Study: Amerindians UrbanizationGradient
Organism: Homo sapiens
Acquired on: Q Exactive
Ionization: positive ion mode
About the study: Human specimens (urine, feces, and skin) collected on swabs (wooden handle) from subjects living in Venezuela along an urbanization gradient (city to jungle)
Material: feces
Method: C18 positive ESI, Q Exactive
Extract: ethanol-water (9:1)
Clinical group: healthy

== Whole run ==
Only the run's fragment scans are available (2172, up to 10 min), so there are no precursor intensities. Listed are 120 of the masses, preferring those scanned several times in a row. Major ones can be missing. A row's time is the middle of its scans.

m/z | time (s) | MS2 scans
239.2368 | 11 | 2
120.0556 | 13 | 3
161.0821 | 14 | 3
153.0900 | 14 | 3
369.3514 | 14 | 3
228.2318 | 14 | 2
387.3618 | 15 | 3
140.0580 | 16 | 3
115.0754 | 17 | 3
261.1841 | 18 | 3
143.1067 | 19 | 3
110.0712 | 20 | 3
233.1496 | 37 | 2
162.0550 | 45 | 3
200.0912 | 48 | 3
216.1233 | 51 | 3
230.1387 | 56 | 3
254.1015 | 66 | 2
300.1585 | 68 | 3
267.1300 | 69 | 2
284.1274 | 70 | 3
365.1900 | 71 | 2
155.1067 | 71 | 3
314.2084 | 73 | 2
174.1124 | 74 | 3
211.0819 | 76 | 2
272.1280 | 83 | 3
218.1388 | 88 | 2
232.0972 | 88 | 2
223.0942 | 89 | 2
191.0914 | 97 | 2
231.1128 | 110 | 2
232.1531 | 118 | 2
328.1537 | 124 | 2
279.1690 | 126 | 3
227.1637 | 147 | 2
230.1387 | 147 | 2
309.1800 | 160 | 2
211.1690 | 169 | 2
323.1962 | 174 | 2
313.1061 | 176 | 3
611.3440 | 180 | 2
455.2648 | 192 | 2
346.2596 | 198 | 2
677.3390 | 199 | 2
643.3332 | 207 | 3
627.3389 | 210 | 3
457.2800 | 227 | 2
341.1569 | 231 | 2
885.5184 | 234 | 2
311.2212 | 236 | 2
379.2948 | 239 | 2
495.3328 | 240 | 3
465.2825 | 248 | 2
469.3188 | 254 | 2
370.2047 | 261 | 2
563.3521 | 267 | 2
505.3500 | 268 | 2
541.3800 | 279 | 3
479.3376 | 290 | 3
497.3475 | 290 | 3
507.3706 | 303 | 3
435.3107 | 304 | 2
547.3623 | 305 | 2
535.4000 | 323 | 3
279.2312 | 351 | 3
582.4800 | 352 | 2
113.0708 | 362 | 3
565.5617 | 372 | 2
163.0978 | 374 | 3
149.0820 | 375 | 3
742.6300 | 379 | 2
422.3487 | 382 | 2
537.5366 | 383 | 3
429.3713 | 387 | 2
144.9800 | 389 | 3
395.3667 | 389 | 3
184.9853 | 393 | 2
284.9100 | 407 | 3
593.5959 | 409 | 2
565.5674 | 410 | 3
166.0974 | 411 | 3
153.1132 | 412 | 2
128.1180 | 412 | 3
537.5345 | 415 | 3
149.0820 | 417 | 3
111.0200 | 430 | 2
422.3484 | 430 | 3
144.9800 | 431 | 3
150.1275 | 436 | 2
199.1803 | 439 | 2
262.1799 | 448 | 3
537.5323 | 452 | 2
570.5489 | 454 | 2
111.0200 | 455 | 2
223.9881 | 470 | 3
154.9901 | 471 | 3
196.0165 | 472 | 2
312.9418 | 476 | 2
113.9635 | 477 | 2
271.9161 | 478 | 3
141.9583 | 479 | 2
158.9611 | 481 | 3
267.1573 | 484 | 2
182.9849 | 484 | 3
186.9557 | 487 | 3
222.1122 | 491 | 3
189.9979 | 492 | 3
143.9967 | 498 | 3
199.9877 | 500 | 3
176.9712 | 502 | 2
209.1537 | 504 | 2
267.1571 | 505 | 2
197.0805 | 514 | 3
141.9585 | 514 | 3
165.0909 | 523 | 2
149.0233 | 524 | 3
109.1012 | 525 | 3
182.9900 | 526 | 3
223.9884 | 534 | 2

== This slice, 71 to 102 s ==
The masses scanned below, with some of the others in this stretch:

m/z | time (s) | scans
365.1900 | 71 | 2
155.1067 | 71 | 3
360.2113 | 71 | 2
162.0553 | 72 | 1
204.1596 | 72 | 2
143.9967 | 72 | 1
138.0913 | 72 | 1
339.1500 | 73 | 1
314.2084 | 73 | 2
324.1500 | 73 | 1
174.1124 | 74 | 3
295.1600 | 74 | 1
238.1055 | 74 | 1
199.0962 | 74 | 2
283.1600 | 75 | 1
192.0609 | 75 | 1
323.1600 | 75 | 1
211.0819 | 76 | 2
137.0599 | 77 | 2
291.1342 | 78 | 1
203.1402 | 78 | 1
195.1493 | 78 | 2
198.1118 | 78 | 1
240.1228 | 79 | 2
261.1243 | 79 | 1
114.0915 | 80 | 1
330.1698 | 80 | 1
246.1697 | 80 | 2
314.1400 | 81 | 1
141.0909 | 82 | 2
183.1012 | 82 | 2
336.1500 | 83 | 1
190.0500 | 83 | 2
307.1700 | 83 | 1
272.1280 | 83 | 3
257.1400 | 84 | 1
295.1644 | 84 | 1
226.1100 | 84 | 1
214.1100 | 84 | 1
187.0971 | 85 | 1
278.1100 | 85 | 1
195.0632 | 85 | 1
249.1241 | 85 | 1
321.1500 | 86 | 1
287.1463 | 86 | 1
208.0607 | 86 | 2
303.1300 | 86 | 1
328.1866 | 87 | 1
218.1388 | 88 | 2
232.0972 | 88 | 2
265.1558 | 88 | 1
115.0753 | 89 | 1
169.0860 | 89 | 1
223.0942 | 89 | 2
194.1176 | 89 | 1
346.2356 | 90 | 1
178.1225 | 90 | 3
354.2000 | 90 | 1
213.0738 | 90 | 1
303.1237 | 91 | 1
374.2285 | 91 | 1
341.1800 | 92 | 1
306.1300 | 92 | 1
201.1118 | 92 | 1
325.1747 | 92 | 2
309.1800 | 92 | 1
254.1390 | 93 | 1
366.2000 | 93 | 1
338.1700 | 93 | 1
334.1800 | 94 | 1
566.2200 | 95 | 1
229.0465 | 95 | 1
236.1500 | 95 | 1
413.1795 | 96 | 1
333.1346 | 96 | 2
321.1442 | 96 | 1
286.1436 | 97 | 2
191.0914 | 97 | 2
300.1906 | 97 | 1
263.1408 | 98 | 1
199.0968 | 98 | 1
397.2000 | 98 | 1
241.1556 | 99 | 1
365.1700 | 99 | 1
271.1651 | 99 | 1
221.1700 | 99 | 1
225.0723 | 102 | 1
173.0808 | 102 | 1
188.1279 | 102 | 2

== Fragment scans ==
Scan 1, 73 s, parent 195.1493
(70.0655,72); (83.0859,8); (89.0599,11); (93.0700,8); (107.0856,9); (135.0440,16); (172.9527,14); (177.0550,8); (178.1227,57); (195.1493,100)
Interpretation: Tentative composition C11H19N2O+.
Peaks:
195.1493 = precursor
178.1227 = C11H16NO+ (NH3 lost)
107.0856 = C8H11+ (C3H8N2O lost)
93.0700 = C7H9+
83.0859 = C6H11+
70.0655 = C4H8N+

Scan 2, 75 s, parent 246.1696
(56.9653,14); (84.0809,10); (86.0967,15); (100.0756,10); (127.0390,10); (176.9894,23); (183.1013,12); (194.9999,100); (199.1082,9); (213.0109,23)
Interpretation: Tentative composition C12H24NO4+. Some main peaks are unassigned, so the spectrum may be mixed.

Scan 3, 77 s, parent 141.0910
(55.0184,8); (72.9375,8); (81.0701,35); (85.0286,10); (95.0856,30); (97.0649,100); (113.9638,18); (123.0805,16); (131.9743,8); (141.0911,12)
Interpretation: The ion is C8H13O2+.
Peaks:
141.0911 = precursor
123.0805 = C8H11O+ (H2O lost)
97.0649 = C6H9O+ (C2H4O lost)
95.0856 = C7H11+ (CH2O2 lost)
85.0286 = C4H5O2+ (C4H8 lost)
81.0701 = C6H9+ (C2H4O2 lost)
55.0184 = C3H3O+ (C5H10O lost)
Ranked candidates for C8H12O2 [M+H]+:
ethenyl hex-2-enoate, C=COC(=O)C=CCCC, p=0.23
6-ethenoxyhex-1-en-3-one, C=COCCCC(=O)C=C, p=0.07
CCCC=CC(=O)CC=O (in silico), p=0.05
5-oxooct-6-enal, CC=CC(=O)CCCC=O, p=0.04
ethenyl 4-methylpent-2-enoate, C=COC(=O)C=CC(C)C, p=0.04
not listed, p=0.57

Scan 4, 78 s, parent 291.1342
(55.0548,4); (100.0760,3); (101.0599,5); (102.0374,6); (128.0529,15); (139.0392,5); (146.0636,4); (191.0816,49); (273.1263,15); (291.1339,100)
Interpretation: Likely formula C15H18N2O4 ([M+H]+, ion C15H19N2O4+). A better scan would help confirm this.
Peaks:
291.1339 = precursor
191.0816 = C10H11N2O2+
139.0392 = C7H7O3+
101.0599 = C5H9O2+
100.0760 = C5H10NO+
55.0548 = C4H7+

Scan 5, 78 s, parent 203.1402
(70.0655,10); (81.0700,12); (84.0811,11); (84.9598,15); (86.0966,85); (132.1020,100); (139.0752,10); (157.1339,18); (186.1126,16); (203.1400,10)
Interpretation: Neutral losses: CH2O2 to 157.1339. Fragments with one fitting formula: 157.1339 C8H17N2O+, 132.1020 C6H14NO2+, 86.0966 C5H12N+, 84.0811 C5H10N+, 81.0700 C6H9+, 70.0655 C4H8N+. Commonly read as 86.0966 (leucine or isoleucine immonium), though other structures fit.

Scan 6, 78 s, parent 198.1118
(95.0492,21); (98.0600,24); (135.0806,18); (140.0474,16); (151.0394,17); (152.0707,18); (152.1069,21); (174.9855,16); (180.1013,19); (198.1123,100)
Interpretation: The ion is C10H16NO3+.
Peaks:
198.1123 = precursor
180.1013 = C10H14NO2+ (H2O lost)
152.1069 = C9H14NO+ (CH2O2 lost)
152.0707 = C8H10NO2+ (C2H6O lost)
140.0474 = C7H8O3+•
135.0806 = C9H11O+ (CH5NO2 lost)
98.0600 = C5H8NO+
95.0492 = C6H7O+

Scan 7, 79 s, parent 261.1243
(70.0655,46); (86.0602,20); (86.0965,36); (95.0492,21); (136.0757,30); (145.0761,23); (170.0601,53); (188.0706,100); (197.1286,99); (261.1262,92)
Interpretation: Neutral losses: C3H9NO2 to 170.0601. Tentative formulas, best first: C14H17N2O3+ 0.67. Under C14H17N2O3+: assigned product ions: 188.0706 C11H10NO2+, 170.0601 C11H8NO+, 145.0761 C9H9N2+, 136.0757 C8H10NO+, 95.0492 C6H7O+, 86.0965 C5H12N+, 86.0602 C4H8NO+, 70.0655 C4H8N+. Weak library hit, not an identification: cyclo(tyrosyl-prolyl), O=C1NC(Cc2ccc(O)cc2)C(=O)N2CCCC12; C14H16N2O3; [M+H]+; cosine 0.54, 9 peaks.

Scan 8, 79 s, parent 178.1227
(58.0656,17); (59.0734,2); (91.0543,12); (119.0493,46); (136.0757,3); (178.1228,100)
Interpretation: The ion is C11H16NO+.
Peaks:
178.1228 = precursor
136.0757 = C8H10NO+ (C3H6 lost)
119.0493 = C8H7O+ (C3H9N lost)
91.0543 = C7H7+ (C4H9NO lost)
58.0656 = C3H8N+
Ranked candidates for C11H16NO [M]+:
(3-formylphenyl)methyl-trimethylazanium, C[N+](C)(C)Cc1cccc(C=O)c1, p=0.30
(2-formylphenyl)methyl-trimethylazanium, C[N+](C)(C)Cc1ccccc1C=O, p=0.27
trimethyl(phenacyl)azanium, C[N+](C)(C)CC(=O)c1ccccc1, p=0.16
(4-formylphenyl)methyl-trimethylazanium, C[N+](C)(C)Cc1ccc(C=O)cc1, p=0.04
not listed, p=0.23

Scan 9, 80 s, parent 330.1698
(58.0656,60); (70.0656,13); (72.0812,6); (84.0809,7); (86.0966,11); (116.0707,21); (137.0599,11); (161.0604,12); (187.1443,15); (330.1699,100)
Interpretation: Tentative composition C19H24NO4+.
Peaks:
330.1699 = precursor
161.0604 = C10H9O2+
137.0599 = C8H9O2+
116.0707 = C5H10NO2+
86.0966 = C5H12N+
84.0809 = C5H10N+
72.0812 = C4H10N+
70.0656 = C4H8N+
58.0656 = C3H8N+
Ranked candidates for C19H24NO4 [M]+:
COc1cc2c(cc1O)C(Cc1ccc(O)c(O)c1)[N+](C)(C)CC2, p=0.19
not listed, p=0.81

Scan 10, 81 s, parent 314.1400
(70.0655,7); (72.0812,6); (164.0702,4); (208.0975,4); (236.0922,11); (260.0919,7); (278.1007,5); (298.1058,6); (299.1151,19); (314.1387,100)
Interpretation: Tentative composition C18H20NO4+. The call may need more than this one scan.
Peaks:
314.1387 = precursor
299.1151 = C17H17NO4+•
260.0919 = C14H14NO4+ (C4H6 lost)
236.0922 = C12H14NO4+ (C6H6 lost)
208.0975 = C11H14NO3+
164.0702 = C9H10NO2+
72.0812 = C4H10N+
70.0655 = C4H8N+
Ranked candidates for C18H19NO4 [M+H]+:
Coumarin 314, CCOC(=O)c1cc2cc3c4c(c2oc1=O)CCCN4CCC3, p=0.48
not listed, p=0.52

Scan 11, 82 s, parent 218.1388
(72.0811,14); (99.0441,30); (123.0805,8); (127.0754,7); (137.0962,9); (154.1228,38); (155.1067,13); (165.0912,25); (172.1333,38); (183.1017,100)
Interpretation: The ion is C10H20NO4+.
Peaks:
183.1017 = C10H15O3+ (H2O + NH3 lost)
172.1333 = C9H18NO2+ (CH2O2 lost)
165.0912 = C10H13O2+ (2 H2O + NH3 lost)
155.1067 = C9H15O2+ (CH5NO2 lost)
154.1228 = C9H16NO+ (CH2O2 + H2O lost)
137.0962 = C9H13O+
127.0754 = C7H11O2+ (C3H9NO2 lost)
123.0805 = C8H11O+
99.0441 = C5H7O2+

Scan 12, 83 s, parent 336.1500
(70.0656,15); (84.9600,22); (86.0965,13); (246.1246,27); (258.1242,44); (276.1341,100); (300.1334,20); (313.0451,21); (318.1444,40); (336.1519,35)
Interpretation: Reads as metal adduct ion.

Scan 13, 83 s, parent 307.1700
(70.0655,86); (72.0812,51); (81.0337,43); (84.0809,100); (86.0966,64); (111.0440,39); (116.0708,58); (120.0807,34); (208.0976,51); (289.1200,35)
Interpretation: Fragments with one fitting formula: 120.0807 C8H10N+, 116.0708 C5H10NO2+, 111.0440 C6H7O2+, 86.0966 C5H12N+, 84.0809 C5H10N+, 81.0337 C5H5O+, 72.0812 C4H10N+, 70.0655 C4H8N+. Commonly read as 120.0807 (phenylalanine immonium), 86.0966 (leucine or isoleucine immonium), 84.0809 (lysine or pipecolate immonium), though other structures fit.

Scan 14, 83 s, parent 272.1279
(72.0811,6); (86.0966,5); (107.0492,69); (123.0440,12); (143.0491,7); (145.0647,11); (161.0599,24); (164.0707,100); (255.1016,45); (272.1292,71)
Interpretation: Likely Higenamine, Oc1ccc(CC2NCCc3cc(O)c(O)cc32)cc1 or a close isomer (C16H17NO3, [M+H]+). Likely class: Isoquinolines and derivatives.
Peaks:
272.1292 = precursor
255.1016 = C16H15O3+ (NH3 lost)
164.0707 = C9H10NO2+
161.0599 = C10H9O2+
145.0647 = C10H9O+
143.0491 = C10H7O+
123.0440 = C7H7O2+
107.0492 = C7H7O+
86.0966 = C5H12N+
72.0811 = C4H10N+
Ranked candidates for C16H17NO3 [M+H]+:
Higenamine, Oc1ccc(CC2NCCc3cc(O)c(O)cc32)cc1, p=0.46
not listed, p=0.54

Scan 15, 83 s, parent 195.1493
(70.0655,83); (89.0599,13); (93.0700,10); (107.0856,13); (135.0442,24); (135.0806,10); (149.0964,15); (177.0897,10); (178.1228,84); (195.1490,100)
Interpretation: Tentative composition C11H19N2O+.
Peaks:
195.1490 = precursor
178.1228 = C11H16NO+ (NH3 lost)
149.0964 = C10H13O+ (CH6N2 lost)
135.0806 = C9H11O+ (C2H8N2 lost)
107.0856 = C8H11+ (C3H8N2O lost)
93.0700 = C7H9+
70.0655 = C4H8N+

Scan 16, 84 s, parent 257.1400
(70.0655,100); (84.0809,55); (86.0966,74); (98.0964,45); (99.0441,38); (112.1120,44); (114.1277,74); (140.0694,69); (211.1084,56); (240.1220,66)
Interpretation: Fragments with one fitting formula: 114.1277 C7H16N+, 112.1120 C7H14N+, 99.0441 C5H7O2+, 98.0964 C6H12N+, 86.0966 C5H12N+, 84.0809 C5H10N+, 70.0655 C4H8N+. Commonly read as 86.0966 (leucine or isoleucine immonium), 84.0809 (lysine or pipecolate immonium), 70.0655 (proline immonium), though other structures fit. Tentative formulas, best first: C14H17N4O+ 0.20.

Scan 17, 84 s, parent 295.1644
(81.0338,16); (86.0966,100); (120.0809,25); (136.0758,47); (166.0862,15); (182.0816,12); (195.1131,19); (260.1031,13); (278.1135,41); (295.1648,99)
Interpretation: [M+H]+ of C15H22N2O4: H-Leu-Tyr-OH, CC(C)CC(N)C(=O)NC(Cc1ccc(O)cc1)C(=O)O, or an isomer much like it. Likely class: Carboxylic acids and derivatives.
Peaks:
295.1648 = precursor
195.1131 = C10H15N2O2+
182.0816 = C9H12NO3+
166.0862 = C9H12NO2+
136.0758 = C8H10NO+
120.0809 = C8H10N+
86.0966 = C5H12N+
81.0338 = C5H5O+
Ranked candidates for C15H22N2O4 [M+H]+:
H-Leu-Tyr-OH, CC(C)CC(N)C(=O)NC(Cc1ccc(O)cc1)C(=O)O, p=0.43
Ile-Tyr, CCC(C)C(N)C(=O)NC(Cc1ccc(O)cc1)C(=O)O, p=0.07
not listed, p=0.50

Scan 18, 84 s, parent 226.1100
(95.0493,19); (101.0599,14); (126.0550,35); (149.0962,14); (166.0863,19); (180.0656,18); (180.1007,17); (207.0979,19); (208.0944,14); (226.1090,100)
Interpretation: Fragments with one fitting formula: 149.0962 C10H13O+.

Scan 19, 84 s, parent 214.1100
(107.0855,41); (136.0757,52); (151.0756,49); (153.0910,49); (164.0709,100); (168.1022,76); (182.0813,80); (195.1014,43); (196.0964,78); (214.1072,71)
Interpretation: Fragments with one fitting formula: 107.0855 C8H11+.

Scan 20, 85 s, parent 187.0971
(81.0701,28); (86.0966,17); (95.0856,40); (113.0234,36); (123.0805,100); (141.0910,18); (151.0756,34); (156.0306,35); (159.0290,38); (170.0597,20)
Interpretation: Neutral losses: 2 H2O to 151.0756, CH2O2 to 141.0910, CH2O2 + H2O to 123.0805. Fragments with one fitting formula: 141.0910 C8H13O2+, 123.0805 C8H11O+, 113.0234 C5H5O3+, 95.0856 C7H11+, 81.0701 C6H9+.

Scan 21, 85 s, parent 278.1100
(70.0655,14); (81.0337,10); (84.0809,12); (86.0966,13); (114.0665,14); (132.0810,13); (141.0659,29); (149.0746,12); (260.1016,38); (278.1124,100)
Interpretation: Fragments with one fitting formula: 141.0659 C6H9N2O2+, 86.0966 C5H12N+, 84.0809 C5H10N+, 81.0337 C5H5O+, 70.0655 C4H8N+. Commonly read as 86.0966 (leucine or isoleucine immonium), 84.0809 (lysine or pipecolate immonium), 70.0655 (proline immonium), though other structures fit. Tentative formulas, best first: C11H17N3NaO4+ 0.09.

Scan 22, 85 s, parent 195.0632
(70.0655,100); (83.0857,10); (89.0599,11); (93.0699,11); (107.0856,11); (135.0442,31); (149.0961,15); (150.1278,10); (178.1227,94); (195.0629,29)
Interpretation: Fragments with one fitting formula: 93.0699 C7H9+, 89.0599 C4H9O2+, 83.0857 C6H11+.

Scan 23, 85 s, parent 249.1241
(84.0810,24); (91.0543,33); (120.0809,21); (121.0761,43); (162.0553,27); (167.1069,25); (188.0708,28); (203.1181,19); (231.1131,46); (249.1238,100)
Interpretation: Likely formula C13H16N2O3 ([M+H]+, ion C13H17N2O3+). A better scan would help confirm this.
Peaks:
249.1238 = precursor
231.1131 = C13H15N2O2+ (H2O lost)
203.1181 = C12H15N2O+ (CH2O2 lost)
188.0708 = C11H10NO2+ (C2H7NO lost)
167.1069 = C10H15O2+ (C3H2N2O lost)
162.0553 = C9H8NO2+ (C4H9NO lost)
121.0761 = C7H9N2+
120.0809 = C8H10N+
91.0543 = C7H7+
84.0810 = C5H10N+

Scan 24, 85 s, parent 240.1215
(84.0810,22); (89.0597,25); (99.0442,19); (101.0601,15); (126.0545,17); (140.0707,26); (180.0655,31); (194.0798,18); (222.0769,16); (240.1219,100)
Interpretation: Tentative composition C12H18NO4+. A better scan would help confirm this.
Peaks:
240.1219 = precursor
180.0655 = C9H10NO3+ (C3H8O lost)
140.0707 = C7H10NO2+
126.0545 = C6H8NO2+
101.0601 = C5H9O2+
99.0442 = C5H7O2+
89.0597 = C4H9O2+
84.0810 = C5H10N+

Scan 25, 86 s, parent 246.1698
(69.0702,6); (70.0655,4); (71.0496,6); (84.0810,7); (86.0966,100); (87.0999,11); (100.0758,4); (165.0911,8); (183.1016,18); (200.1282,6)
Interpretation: The ion is C12H24NO4+. Likely class: Carboxylic acids and derivatives.
Peaks:
200.1282 = C10H18NO3+ (C2H6O lost)
183.1016 = C10H15O3+
165.0911 = C10H13O2+
100.0758 = C5H10NO+
86.0966 = C5H12N+
84.0810 = C5H10N+
71.0496 = C4H7O+
70.0655 = C4H8N+
69.0702 = C5H9+

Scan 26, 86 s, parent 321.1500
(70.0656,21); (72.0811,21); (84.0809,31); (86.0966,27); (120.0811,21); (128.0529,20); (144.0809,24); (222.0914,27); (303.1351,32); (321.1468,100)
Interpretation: Fragments with one fitting formula: 120.0811 C8H10N+, 86.0966 C5H12N+, 84.0809 C5H10N+, 72.0811 C4H10N+, 70.0656 C4H8N+. Commonly read as 120.0811 (phenylalanine immonium), 84.0809 (lysine or pipecolate immonium), 70.0656 (proline immonium), though other structures fit.

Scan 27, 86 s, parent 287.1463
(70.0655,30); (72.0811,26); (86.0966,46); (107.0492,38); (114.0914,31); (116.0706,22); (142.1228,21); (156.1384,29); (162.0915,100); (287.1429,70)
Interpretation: Likely formula C17H19NO3 ([M+H]+, ion C17H20NO3+). What was isolated is the M+1 isotope of that ion.

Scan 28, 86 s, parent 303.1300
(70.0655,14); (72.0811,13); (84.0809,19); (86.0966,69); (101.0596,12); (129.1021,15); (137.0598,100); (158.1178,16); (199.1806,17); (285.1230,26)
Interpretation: Tentative formulas, best first: C11H19N4O6+ 0.86. If right, neutral C11H18N4O6, [M+H]+. Under C11H19N4O6+: fragment formulas: 158.1178 C8H16NO2+, 137.0598 C8H9O2+, 129.1021 C6H13N2O+, 101.0596 C5H9O2+, 86.0966 C5H12N+, 84.0809 C5H10N+, 72.0811 C4H10N+, 70.0655 C4H8N+.

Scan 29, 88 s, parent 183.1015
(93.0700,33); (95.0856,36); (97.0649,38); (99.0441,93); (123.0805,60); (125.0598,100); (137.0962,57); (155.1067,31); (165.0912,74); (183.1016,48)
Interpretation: The ion is C10H15O3+.
Peaks:
183.1016 = precursor
165.0912 = C10H13O2+ (H2O lost)
155.1067 = C9H15O2+ (CO lost)
137.0962 = C9H13O+ (CH2O2 lost)
125.0598 = C7H9O2+ (C3H6O lost)
123.0805 = C8H11O+ (C2H4O2 lost)
99.0441 = C5H7O2+ (C5H8O lost)
97.0649 = C6H9O+ (C4H6O2 lost)
95.0856 = C7H11+ (C3H4O3 lost)
93.0700 = C7H9+ (C3H6O3 lost)

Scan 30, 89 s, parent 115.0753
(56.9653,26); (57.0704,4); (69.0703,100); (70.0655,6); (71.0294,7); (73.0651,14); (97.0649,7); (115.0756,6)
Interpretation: Likely formula C6H10O2 ([M+H]+, ion C6H11O2+). Likely class: Lactones.
Peaks:
115.0756 = precursor
97.0649 = C6H9O+ (H2O lost)
73.0651 = C4H9O+ (C2H2O lost)
69.0703 = C5H9+ (CH2O2 lost)
57.0704 = C4H9+ (C2H2O2 lost)
Ranked candidates for C6H10O2 [M+H]+:
Caprolactone, O=C1CCCCCO1, p=0.26
5-Hexanolide, CC1CCCC(=O)O1, p=0.05
Gamma-Caprolactone, CCC1CCC(=O)O1, p=0.04
not listed, p=0.65

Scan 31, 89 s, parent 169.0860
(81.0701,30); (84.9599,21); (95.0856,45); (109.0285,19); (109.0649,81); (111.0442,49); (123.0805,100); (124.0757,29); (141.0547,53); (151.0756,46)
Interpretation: The ion is C9H13O3+.
Peaks:
151.0756 = C9H11O2+ (H2O lost)
141.0547 = C7H9O3+ (C2H4 lost)
123.0805 = C8H11O+ (CH2O2 lost)
111.0442 = C6H7O2+ (C3H6O lost)
109.0649 = C7H9O+ (C2H4O2 lost)
109.0285 = C6H5O2+ (C3H8O lost)
95.0856 = C7H11+ (C2H2O3 lost)
81.0701 = C6H9+ (C3H4O3 lost)

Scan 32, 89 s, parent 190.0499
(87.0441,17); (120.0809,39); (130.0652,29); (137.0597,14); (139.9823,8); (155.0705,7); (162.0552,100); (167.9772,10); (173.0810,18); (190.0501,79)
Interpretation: Tentatively Kynurenic acid, O=C(O)c1cc(=O)c2ccccc2[nH]1 (C10H7NO3, [M+H]+).
Peaks:
190.0501 = precursor
162.0552 = C9H8NO2+ (CO lost)
Ranked candidates for C10H7NO3 [M+H]+:
Kynurenic acid, O=C(O)c1cc(=O)c2ccccc2[nH]1, p=0.58
(8-hydroxyquinolin-2-yl) formate, O=COc1ccc2cccc(O)c2n1, p=0.08
4-acetyl-1,3-benzoxazole-2-carbaldehyde, CC(=O)c1cccc2oc(C=O)nc12, p=0.04
not listed, p=0.30

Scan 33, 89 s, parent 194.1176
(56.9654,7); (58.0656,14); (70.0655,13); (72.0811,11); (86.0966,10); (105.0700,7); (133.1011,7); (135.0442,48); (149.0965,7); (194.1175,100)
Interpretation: Likely formula C11H15NO2 ([M+H]+, ion C11H16NO2+).
Peaks:
194.1175 = precursor
149.0965 = C10H13O+ (CH3NO lost)
135.0442 = C8H7O2+ (C3H9N lost)
133.1011 = C10H13+ (CH3NO2 lost)
105.0700 = C8H9+ (C3H7NO2 lost)
86.0966 = C5H12N+
72.0811 = C4H10N+
70.0655 = C4H8N+
58.0656 = C3H8N+
Ranked candidates:
isoproterenol, CC(C)NCC(O)c1ccc(O)c(O)c1 as [M+H-H2O]+, p=0.14
4-[2-(prop-2-enylamino)ethyl]benzene-1,2-diol, C=CCNCCc1ccc(O)c(O)c1 as [M+H]+, p=0.03
not listed, p=0.83

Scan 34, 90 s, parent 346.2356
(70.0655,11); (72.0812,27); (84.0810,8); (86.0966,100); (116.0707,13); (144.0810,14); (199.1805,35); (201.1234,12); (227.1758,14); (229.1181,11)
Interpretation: Tentatively Leu-Thr-Ile, CCC(C)C(NC(=O)C(NC(=O)C(N)CC(C)C)C(C)O)C(=O)O or a related isomer (C16H31N3O5, [M+H]+). Likely class: Polypeptides.
Peaks:
229.1181 = C10H17N2O4+
227.1758 = C12H23N2O2+
201.1234 = C9H17N2O3+
199.1805 = C11H23N2O+
144.0810 = C10H10N+
116.0707 = C5H10NO2+
86.0966 = C5H12N+
84.0810 = C5H10N+
72.0812 = C4H10N+
70.0655 = C4H8N+

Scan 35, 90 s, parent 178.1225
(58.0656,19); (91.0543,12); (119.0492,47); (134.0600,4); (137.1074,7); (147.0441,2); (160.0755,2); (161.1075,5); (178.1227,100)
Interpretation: The ion is C11H16NO+.
Peaks:
178.1227 = precursor
134.0600 = C8H8NO+ (C3H8 lost)
119.0492 = C8H7O+ (C3H9N lost)
91.0543 = C7H7+ (C4H9NO lost)
58.0656 = C3H8N+
Ranked candidates for C11H16NO [M]+:
(2-formylphenyl)methyl-trimethylazanium, C[N+](C)(C)Cc1ccccc1C=O, p=0.16
trimethyl(phenacyl)azanium, C[N+](C)(C)CC(=O)c1ccccc1, p=0.15
(4-formylphenyl)methyl-trimethylazanium, C[N+](C)(C)Cc1ccc(C=O)cc1, p=0.06
(3-formylphenyl)methyl-trimethylazanium, C[N+](C)(C)Cc1cccc(C=O)c1, p=0.04
not listed, p=0.59

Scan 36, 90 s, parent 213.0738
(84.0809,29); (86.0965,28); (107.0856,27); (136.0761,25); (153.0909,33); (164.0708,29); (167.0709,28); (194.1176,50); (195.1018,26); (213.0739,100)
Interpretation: Fragments with one fitting formula: 136.0761 C8H10NO+. Commonly read as 136.0761 (tyrosine immonium), though other structures fit.

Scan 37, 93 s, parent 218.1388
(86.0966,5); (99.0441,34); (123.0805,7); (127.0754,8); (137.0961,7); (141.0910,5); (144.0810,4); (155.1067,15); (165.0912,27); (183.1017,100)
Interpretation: Likely formula C10H16O4 ([M+NH4]+, ion C10H20NO4+).
Peaks:
183.1017 = C10H15O3+ (H2O + NH3 lost)
165.0912 = C10H13O2+ (2 H2O + NH3 lost)
155.1067 = C9H15O2+ (CH5NO2 lost)
141.0910 = C8H13O2+ (C2H7NO2 lost)
137.0961 = C9H13O+
127.0754 = C7H11O2+ (C3H9NO2 lost)
123.0805 = C8H11O+
99.0441 = C5H7O2+
Ranked candidates for C10H16O4 [M+NH4]+:
6,9-dioxo-decanoic acid, CC(=O)CCC(=O)CCCCC(=O)O, p=0.18
not listed, p=0.82

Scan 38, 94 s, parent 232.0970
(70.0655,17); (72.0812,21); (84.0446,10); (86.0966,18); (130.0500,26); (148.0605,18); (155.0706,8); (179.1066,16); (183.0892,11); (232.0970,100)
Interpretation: Tentative composition C13H14NO3+. The call may need more than this one scan.
Peaks:
232.0970 = precursor
155.0706 = C8H11O3+ (C5H3N lost)
130.0500 = C5H8NO3+
84.0446 = C4H6NO+
70.0655 = C4H8N+

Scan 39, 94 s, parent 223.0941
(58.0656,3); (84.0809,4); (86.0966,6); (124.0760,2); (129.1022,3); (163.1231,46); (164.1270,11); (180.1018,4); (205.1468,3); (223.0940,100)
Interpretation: Appears at about the same time as scan 37, and together they fit one molecule, C10H16O4, as [M+NH4]+ there and [M+Na]+ here. Without that clue: Fragments with one fitting formula: 129.1022 C6H13N2O+, 86.0966 C5H12N+, 84.0809 C5H10N+, 58.0656 C3H8N+.

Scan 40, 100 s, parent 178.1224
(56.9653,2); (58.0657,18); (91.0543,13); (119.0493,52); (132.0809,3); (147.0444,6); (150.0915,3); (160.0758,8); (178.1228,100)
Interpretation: The ion is C11H16NO+.
Peaks:
178.1228 = precursor
150.0915 = C9H12NO+ (C2H4 lost)
132.0809 = C9H10N+ (C2H6O lost)
119.0493 = C8H7O+ (C3H9N lost)
91.0543 = C7H7+ (C4H9NO lost)
58.0657 = C3H8N+
Ranked candidates for C11H16NO [M]+:
(2-formylphenyl)methyl-trimethylazanium, C[N+](C)(C)Cc1ccccc1C=O, p=0.16
trimethyl(phenacyl)azanium, C[N+](C)(C)CC(=O)c1ccccc1, p=0.15
(4-formylphenyl)methyl-trimethylazanium, C[N+](C)(C)Cc1ccc(C=O)cc1, p=0.06
(3-formylphenyl)methyl-trimethylazanium, C[N+](C)(C)Cc1cccc(C=O)c1, p=0.04
not listed, p=0.59

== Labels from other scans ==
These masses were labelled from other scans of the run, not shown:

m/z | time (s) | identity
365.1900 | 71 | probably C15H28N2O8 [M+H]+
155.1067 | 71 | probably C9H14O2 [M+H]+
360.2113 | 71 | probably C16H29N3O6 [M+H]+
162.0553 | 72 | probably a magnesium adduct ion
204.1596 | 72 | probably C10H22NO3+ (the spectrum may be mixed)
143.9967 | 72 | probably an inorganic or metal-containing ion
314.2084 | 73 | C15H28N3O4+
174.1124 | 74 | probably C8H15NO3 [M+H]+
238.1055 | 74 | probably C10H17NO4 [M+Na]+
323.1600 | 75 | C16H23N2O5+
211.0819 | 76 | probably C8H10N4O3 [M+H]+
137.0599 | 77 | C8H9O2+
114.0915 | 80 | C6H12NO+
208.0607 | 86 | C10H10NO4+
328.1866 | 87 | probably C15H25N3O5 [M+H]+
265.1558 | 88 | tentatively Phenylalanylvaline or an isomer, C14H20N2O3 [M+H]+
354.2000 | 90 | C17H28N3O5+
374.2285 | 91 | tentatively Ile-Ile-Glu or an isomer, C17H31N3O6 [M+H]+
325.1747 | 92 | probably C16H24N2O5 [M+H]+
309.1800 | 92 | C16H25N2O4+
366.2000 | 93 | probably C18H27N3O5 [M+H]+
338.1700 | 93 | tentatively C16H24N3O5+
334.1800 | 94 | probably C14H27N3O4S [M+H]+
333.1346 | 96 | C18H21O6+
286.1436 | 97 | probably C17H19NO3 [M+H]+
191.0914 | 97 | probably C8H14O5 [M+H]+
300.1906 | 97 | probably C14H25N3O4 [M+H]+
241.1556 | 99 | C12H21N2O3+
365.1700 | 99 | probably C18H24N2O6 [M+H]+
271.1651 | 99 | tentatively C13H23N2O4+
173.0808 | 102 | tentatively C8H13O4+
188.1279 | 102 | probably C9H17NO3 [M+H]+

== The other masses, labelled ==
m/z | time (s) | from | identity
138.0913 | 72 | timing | probably [M+H-2H2O]+ of the molecule that gives 174.1124 (C8H15NO3)
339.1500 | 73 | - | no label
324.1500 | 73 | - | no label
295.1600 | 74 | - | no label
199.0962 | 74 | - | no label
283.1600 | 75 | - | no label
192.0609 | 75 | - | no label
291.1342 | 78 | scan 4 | probably C15H18N2O4 [M+H]+
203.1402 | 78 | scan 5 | no label
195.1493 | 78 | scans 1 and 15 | tentatively C11H19N2O+
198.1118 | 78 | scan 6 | C10H16NO3+
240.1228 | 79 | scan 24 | tentatively C12H18NO4+
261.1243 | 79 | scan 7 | no label
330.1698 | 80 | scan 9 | tentatively C19H24NO4+
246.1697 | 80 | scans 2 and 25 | tentatively C12H24NO4+ (the spectrum may be mixed)
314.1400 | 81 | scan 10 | tentatively C18H20NO4+
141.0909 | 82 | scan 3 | C8H13O2+
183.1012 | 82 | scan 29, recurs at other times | C10H15O3+ (perhaps background, or a peak's tail)
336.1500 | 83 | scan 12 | probably a metal adduct ion
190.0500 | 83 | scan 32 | tentatively Kynurenic acid, C10H7NO3 [M+H]+
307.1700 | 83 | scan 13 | no label
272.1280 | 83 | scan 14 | likely Higenamine or an isomer, C16H17NO3 [M+H]+
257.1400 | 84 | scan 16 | no label
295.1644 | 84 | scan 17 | H-Leu-Tyr-OH or an isomer, C15H22N2O4 [M+H]+
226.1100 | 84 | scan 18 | no label
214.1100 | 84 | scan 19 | no label
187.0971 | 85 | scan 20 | no label
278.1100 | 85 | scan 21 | no label
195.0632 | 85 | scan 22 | no label
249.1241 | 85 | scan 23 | probably C13H16N2O3 [M+H]+
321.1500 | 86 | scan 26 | no label
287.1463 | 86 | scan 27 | perhaps an isotope peak of C17H20NO3+
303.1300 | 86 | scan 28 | no label
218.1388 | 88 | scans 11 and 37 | probably C10H16O4 [M+NH4]+
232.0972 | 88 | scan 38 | tentatively C13H14NO3+
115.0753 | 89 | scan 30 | probably C6H10O2 [M+H]+
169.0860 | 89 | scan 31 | C9H13O3+
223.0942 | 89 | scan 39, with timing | probably [M+Na]+ of the molecule that gives 218.1388 (C10H16O4)
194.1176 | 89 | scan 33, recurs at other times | probably C11H15NO2 [M+H]+ (perhaps background, or a peak's tail)
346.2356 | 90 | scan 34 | tentatively Leu-Thr-Ile or an isomer, C16H31N3O5 [M+H]+
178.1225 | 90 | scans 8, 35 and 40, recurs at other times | C11H16NO+ (perhaps background, or a peak's tail)
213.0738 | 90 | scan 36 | no label
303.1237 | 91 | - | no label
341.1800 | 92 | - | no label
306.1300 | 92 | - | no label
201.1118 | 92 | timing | probably [M+H]+ of the molecule that gives 218.1388 (C10H16O4)
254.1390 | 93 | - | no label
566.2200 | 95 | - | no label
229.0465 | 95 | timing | probably [M+K]+ of the molecule that gives 191.0914 (C8H14O5)
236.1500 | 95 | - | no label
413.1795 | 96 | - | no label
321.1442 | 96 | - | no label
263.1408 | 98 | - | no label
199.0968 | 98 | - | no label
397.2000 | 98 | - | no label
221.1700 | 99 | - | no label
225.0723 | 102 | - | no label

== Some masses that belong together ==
- At 74 s, 2 masses probably come from one molecule, C8H15NO3: 174.1124 [M+H]+ and 138.0913 [M+H-2H2O]+.
- At 88 s, 3 masses probably come from one molecule, C10H16O4: 218.1388 [M+NH4]+, 201.1118 [M+H]+ and 223.0942 [M+Na]+.
- At 97 s, 2 masses probably come from one molecule, C8H14O5: 191.0914 [M+H]+ and 229.0465 [M+K]+.